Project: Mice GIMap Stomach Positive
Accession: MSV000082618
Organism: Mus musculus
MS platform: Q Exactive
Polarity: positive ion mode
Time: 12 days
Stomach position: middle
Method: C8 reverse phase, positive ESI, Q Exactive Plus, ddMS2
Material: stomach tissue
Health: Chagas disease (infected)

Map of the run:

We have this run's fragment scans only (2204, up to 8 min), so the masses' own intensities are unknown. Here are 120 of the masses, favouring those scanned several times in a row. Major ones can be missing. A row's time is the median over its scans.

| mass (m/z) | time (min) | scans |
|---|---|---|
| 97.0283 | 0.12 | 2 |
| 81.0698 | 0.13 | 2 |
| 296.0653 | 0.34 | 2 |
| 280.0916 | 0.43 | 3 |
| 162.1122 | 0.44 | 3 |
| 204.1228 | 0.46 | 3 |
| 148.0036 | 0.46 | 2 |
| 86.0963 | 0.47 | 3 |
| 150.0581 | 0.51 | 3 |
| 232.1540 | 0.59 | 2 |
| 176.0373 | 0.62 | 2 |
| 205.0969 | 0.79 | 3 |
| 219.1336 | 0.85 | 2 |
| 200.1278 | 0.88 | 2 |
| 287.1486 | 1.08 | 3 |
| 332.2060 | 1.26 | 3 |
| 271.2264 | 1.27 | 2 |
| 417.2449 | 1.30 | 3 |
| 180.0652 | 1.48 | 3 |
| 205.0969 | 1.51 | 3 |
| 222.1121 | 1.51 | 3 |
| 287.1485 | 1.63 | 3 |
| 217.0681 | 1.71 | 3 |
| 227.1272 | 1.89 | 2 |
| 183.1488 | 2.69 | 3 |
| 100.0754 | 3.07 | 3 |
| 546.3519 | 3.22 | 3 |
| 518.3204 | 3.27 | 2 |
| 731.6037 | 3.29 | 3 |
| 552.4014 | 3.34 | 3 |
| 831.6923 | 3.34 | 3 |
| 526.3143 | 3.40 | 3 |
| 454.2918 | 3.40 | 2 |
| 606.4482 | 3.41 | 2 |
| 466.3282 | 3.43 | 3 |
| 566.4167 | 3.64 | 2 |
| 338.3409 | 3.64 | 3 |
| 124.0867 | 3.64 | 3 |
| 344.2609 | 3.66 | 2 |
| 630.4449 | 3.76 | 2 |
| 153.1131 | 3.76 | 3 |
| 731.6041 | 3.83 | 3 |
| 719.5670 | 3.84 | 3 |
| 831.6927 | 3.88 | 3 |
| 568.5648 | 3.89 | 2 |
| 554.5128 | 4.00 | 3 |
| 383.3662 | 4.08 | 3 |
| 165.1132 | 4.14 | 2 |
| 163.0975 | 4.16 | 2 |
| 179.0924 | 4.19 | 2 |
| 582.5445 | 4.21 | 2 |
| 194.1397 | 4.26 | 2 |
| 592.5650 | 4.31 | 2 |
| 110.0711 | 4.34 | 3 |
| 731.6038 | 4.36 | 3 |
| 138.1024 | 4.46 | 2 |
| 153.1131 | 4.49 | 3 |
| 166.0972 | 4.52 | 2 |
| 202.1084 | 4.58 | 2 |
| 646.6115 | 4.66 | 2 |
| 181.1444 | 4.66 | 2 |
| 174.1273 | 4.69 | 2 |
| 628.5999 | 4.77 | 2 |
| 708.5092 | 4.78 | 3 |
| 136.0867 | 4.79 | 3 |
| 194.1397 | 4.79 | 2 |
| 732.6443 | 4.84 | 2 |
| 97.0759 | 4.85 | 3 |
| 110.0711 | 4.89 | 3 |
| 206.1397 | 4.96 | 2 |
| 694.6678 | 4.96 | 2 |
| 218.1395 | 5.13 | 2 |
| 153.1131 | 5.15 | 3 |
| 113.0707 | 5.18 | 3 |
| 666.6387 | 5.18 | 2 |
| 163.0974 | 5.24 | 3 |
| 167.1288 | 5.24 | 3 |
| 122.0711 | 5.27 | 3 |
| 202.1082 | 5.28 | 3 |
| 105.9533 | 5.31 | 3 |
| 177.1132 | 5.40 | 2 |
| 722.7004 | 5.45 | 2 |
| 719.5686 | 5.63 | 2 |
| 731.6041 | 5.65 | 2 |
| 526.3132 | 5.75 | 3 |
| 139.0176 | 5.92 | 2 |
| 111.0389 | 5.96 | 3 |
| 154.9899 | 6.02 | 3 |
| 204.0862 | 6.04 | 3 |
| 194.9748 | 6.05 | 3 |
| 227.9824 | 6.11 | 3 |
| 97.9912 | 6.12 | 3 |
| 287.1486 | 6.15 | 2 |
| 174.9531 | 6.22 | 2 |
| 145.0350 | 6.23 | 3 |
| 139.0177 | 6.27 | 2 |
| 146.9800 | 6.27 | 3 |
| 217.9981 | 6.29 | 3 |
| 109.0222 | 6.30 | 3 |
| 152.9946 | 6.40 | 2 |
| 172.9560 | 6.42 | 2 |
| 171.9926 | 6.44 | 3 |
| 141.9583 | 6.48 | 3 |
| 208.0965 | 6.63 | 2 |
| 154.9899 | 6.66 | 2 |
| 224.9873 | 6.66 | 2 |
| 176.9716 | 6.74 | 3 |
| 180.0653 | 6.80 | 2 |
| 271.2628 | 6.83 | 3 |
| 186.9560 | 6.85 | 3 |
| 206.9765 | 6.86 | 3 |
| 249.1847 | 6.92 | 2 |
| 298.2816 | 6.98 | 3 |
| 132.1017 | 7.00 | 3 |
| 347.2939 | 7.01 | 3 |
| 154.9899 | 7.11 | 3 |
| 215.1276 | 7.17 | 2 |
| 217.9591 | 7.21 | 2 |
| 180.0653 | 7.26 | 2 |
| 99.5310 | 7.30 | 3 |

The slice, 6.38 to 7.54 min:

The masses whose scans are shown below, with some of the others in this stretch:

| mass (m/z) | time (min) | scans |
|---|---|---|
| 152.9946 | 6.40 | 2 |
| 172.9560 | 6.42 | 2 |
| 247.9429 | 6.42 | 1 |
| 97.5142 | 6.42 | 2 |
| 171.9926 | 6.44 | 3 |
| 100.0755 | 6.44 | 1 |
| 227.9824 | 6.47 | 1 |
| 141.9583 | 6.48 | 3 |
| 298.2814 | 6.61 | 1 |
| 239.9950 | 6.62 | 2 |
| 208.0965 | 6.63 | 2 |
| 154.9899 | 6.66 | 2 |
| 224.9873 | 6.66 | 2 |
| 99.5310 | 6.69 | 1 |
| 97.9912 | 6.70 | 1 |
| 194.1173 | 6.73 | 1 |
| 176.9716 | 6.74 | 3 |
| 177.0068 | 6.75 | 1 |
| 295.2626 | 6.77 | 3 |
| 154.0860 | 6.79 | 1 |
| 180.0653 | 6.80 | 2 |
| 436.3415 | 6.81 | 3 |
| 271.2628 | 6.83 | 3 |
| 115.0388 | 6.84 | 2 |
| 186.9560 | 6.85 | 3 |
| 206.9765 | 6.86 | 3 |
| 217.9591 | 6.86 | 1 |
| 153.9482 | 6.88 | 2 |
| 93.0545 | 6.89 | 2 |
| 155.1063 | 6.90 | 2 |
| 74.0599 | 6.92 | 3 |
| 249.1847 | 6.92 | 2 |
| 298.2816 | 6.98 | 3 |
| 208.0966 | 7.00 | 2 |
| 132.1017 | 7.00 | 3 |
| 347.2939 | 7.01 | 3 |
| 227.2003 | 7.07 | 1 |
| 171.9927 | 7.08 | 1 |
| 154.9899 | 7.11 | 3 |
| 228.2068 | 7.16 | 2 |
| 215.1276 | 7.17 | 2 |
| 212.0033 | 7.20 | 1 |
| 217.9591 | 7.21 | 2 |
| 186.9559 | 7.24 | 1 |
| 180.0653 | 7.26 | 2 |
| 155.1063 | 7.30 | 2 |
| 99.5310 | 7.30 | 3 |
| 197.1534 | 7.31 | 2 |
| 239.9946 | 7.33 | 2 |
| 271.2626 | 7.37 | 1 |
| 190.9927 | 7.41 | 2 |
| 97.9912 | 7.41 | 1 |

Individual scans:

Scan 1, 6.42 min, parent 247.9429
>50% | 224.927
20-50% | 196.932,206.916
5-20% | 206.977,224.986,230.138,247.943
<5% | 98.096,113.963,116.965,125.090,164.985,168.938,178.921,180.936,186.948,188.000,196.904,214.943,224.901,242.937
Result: Likely inorganic or metal-containing ion.

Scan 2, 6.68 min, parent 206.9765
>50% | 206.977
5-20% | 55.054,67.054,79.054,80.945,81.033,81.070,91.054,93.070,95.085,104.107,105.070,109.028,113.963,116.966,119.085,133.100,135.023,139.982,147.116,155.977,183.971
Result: Unknown.

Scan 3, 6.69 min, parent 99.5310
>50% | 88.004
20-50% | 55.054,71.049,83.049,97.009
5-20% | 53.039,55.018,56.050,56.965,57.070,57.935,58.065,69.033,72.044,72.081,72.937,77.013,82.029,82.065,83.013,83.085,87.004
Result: Unassigned.

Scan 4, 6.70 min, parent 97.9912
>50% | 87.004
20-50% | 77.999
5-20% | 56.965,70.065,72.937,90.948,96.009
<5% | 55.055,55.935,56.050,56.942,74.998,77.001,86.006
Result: Reads as magnesium adduct ion (MgC2H4NS+).

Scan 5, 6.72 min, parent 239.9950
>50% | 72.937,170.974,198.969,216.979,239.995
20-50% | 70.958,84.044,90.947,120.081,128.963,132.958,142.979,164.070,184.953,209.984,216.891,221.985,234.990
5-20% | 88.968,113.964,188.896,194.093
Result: Likely inorganic or metal-containing ion.

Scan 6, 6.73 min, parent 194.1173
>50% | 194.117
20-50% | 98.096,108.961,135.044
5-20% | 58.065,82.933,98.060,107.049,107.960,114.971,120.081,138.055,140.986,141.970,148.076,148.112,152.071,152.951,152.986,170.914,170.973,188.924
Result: Likely formula C11H15NO2 ([M+H]+, ion C11H16NO2+).
Peak formulas, by exact mass:
  194.117: C11H16NO2+ precursor
  152.071: C8H10NO2+ loss of C3H6
  148.112: C10H14N+ loss of CH2O2
  148.076: C9H10NO+ loss of C2H6O
  138.055: C7H8NO2+ loss of C4H8
  135.044: C8H7O2+ loss of C3H9N
  120.081: C8H10N+ loss of C3H6O2
  107.049: C7H7O+ loss of C4H9NO
  98.096: C6H12N+ loss of C5H4O2
  98.060: C5H8NO+ loss of C6H8O
  58.065: C3H8N+

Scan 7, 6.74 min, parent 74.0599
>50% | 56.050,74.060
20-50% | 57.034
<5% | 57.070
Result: [M+H]+ of C3H7NO; best candidate, uncertain: Aminoacetone, CC(=O)CN.
Peak formulas, by exact mass:
  74.060: C3H8NO+ precursor
  57.034: C3H5O+ loss of NH3
  56.050: C3H6N+ loss of H2O
Ranked candidates for C3H7NO [M+H]+:
  Aminoacetone, CC(=O)CN: 0.52
  not listed: 0.48

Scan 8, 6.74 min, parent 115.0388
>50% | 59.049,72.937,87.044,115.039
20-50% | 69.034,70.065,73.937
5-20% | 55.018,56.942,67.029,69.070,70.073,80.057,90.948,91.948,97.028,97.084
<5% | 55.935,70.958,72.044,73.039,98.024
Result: Neutral losses: CO to 87.044, CH2O2 to 69.034. Low-mass fragments fit 97.028 C5H5O2+, 87.044 C4H7O2+, 69.034 C4H5O+, 67.029 C3H3N2+, 59.049 C3H7O+, 55.018 C3H3O+.

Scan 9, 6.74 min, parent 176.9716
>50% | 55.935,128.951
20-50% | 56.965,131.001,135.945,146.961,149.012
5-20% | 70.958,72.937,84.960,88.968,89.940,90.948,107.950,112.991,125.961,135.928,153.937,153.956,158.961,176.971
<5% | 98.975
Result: Likely inorganic or metal-containing ion.

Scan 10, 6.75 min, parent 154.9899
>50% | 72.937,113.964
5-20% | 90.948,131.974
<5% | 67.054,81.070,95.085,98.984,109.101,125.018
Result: Likely inorganic or metal-containing ion.

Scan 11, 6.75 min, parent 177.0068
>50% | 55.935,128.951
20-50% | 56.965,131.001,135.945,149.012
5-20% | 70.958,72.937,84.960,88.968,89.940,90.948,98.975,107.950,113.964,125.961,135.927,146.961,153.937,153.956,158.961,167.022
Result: Likely inorganic or metal-containing ion.

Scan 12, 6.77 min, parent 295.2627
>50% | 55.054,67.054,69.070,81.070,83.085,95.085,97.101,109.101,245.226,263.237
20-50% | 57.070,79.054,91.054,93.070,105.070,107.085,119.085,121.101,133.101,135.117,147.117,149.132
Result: Tentatively the lipid FA 18:1;O methyl ester (C19H36O3, [M+H-H2O]+).
Peak formulas, by exact mass:
  263.237: C18H31O+ loss of CH4O
  245.226: C18H29+
  149.132: C11H17+
  147.117: C11H15+
  135.117: C10H15+
  133.101: C10H13+
  121.101: C9H13+
  119.085: C9H11+
  109.101: C8H13+
  107.085: C8H11+
  105.070: C8H9+
  97.101: C7H13+
  95.085: C7H11+
  93.070: C7H9+
  91.054: C7H7+
  83.085: C6H11+
  81.070: C6H9+
  79.054: C6H7+
  69.070: C5H9+
  67.054: C5H7+
  57.070: C4H9+
  55.054: C4H7+

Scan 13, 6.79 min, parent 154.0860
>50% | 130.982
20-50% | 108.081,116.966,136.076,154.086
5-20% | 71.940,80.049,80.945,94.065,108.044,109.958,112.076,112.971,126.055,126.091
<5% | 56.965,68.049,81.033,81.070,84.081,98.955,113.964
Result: The ion is C8H12NO2+. Much of the strong signal is not assigned to this ion.

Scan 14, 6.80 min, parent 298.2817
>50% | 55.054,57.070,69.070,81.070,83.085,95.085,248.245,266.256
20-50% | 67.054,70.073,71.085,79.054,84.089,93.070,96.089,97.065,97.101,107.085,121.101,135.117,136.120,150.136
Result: The ion is C19H37O2+. What was isolated is the M+1 isotope of that ion.

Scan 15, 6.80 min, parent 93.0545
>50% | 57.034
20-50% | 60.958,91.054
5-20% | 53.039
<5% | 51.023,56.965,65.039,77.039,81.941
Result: [M+H]+ of C3H8O3; a weak lead is Glycerol, OCC(O)CO or something close to it. Likely class: Organooxygen compounds.
Peak formulas, by exact mass:
  57.034: C3H5O+ loss of 2 H2O
Ranked candidates for C3H8O3 [M+H]+:
  Glycerol, OCC(O)CO: 0.49
  not listed: 0.51

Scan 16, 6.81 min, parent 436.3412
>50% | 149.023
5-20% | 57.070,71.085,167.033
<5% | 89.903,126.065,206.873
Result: Likely formula C26H42O4 ([M+NH4]+, ion C26H46NO4+). Likely class: Benzene and substituted derivatives.
Peak formulas, by exact mass:
  167.033: C8H7O4+
  149.023: C8H5O3+
  71.085: C5H11+
  57.070: C4H9+
Ranked candidates for C26H42O4 [M+NH4]+:
  Dinonyl phthalate, CCCCCCCCCOC(=O)c1ccccc1C(=O)OCCCCCCCCC: 0.11
  Octyl decyl phthalate, CCCCCCCCCCOC(=O)c1ccccc1C(=O)OCCCCCCCC: 0.05
  1-O-heptyl 2-O-undecyl benzene-1,2-dicarboxylate, CCCCCCCCCCCOC(=O)c1ccccc1C(=O)OCCCCCCC: 0.04
  bis(2-ethylheptyl) benzene-1,2-dicarboxylate, CCCCCC(CC)COC(=O)c1ccccc1C(=O)OCC(CC)CCCCC: 0.03
  not listed: 0.77

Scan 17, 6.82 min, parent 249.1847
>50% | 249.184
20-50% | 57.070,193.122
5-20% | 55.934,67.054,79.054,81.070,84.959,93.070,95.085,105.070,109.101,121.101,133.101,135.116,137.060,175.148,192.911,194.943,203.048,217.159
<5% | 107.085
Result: Likely formula C16H24O2 ([M+H]+, ion C16H25O2+).
Peak formulas, by exact mass:
  249.184: C16H25O2+ precursor
  217.159: C15H21O+ loss of CH4O
  193.122: C12H17O2+ loss of C4H8
  175.148: C13H19+ loss of C3H6O2
  137.060: C8H9O2+
  135.116: C10H15+
  133.101: C10H13+
  121.101: C9H13+
  109.101: C8H13+
  107.085: C8H11+
  105.070: C8H9+
  95.085: C7H11+
  93.070: C7H9+
  81.070: C6H9+
  79.054: C6H7+
  67.054: C5H7+
  57.070: C4H9+
Ranked candidates for C16H24O2 [M+H]+:
  methyl 3,5-ditert-butylbenzoate, COC(=O)c1cc(C(C)(C)C)cc(C(C)(C)C)c1: 0.22
  COC(=O)C=CC=CC1=CCC(C(C)(C)C)CC1: 0.04
  not listed: 0.74

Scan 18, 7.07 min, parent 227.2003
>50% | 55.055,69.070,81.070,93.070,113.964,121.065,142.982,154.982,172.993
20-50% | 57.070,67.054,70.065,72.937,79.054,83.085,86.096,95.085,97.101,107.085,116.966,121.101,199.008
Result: Low-mass fragments fit 97.101 C7H13+, 95.085 C7H11+, 83.085 C6H11+, 81.070 C6H9+, 69.070 C5H9+, 67.054 C5H7+, 57.070 C4H9+, 55.055 C4H7+.

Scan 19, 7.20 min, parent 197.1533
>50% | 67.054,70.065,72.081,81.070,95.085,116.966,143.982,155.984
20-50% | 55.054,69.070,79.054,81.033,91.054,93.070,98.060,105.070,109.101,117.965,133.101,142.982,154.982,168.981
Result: Low-mass fragments fit 109.101 C8H13+, 95.085 C7H11+, 93.070 C7H9+, 81.070 C6H9+, 81.033 C5H5O+, 79.054 C6H7+, 69.070 C5H9+, 67.054 C5H7+, 55.054 C4H7+.

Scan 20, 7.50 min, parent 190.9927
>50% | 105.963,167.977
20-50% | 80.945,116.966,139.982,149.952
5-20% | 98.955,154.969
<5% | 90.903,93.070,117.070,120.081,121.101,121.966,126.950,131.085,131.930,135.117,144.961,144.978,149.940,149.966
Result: Likely inorganic or metal-containing ion.

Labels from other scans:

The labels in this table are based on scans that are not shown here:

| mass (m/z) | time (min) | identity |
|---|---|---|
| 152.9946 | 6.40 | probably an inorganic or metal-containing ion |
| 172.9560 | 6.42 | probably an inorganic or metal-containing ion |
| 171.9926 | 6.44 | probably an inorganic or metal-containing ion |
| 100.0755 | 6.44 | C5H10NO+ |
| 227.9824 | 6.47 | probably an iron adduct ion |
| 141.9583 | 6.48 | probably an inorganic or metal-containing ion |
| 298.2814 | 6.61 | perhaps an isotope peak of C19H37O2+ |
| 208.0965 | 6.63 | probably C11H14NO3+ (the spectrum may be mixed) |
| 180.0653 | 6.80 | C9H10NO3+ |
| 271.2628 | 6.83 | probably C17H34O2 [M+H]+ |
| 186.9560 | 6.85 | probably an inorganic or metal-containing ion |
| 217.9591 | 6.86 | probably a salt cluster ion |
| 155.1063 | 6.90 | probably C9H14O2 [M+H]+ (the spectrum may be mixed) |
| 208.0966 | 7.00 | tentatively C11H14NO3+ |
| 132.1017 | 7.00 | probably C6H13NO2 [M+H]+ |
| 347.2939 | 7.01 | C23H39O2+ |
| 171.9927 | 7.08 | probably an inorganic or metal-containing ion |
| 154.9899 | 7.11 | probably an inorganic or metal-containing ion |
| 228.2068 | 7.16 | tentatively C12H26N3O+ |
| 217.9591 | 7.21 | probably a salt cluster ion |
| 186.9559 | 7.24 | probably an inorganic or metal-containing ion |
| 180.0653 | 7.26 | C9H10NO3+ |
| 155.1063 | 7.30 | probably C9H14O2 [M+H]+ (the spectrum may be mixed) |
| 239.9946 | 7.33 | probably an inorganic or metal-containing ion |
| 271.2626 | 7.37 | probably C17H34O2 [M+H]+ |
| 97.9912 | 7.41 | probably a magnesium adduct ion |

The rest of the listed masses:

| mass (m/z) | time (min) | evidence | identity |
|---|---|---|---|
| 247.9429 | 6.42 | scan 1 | probably an inorganic or metal-containing ion |
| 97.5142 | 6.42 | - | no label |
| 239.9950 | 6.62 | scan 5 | probably an inorganic or metal-containing ion |
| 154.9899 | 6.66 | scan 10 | probably an inorganic or metal-containing ion |
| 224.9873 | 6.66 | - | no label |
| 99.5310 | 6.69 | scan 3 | no label |
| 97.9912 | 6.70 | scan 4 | probably a magnesium adduct ion |
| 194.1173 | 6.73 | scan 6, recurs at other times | probably C11H15NO2 [M+H]+ (perhaps background, or a peak's tail) |
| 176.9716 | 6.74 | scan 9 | probably an inorganic or metal-containing ion |
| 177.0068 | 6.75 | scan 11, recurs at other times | probably an inorganic or metal-containing ion (perhaps background, or a peak's tail) |
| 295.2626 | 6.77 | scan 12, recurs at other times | tentatively FA 18:1;O methyl ester, C19H36O3 [M+H-H2O]+ (perhaps background, or a peak's tail) |
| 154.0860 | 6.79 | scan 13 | probably C8H12NO2+ (the spectrum may be mixed) |
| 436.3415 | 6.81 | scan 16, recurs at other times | probably C26H42O4 [M+NH4]+ (perhaps background, or a peak's tail) |
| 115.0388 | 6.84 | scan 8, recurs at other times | no label (perhaps background, or a peak's tail) |
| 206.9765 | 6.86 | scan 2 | no label |
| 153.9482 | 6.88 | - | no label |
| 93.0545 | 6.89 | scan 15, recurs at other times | tentatively Glycerol or an isomer, C3H8O3 [M+H]+ (perhaps background, or a peak's tail) |
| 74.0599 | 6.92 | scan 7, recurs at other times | tentatively Aminoacetone, C3H7NO [M+H]+ (perhaps background, or a peak's tail) |
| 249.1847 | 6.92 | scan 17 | probably C16H24O2 [M+H]+ |
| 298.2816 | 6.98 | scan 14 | perhaps an isotope peak of C19H37O2+ |
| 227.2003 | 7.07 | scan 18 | no label |
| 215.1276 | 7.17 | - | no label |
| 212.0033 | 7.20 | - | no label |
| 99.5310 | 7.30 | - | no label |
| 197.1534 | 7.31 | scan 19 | no label |
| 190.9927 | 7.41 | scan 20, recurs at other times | probably an inorganic or metal-containing ion (perhaps background, or a peak's tail) |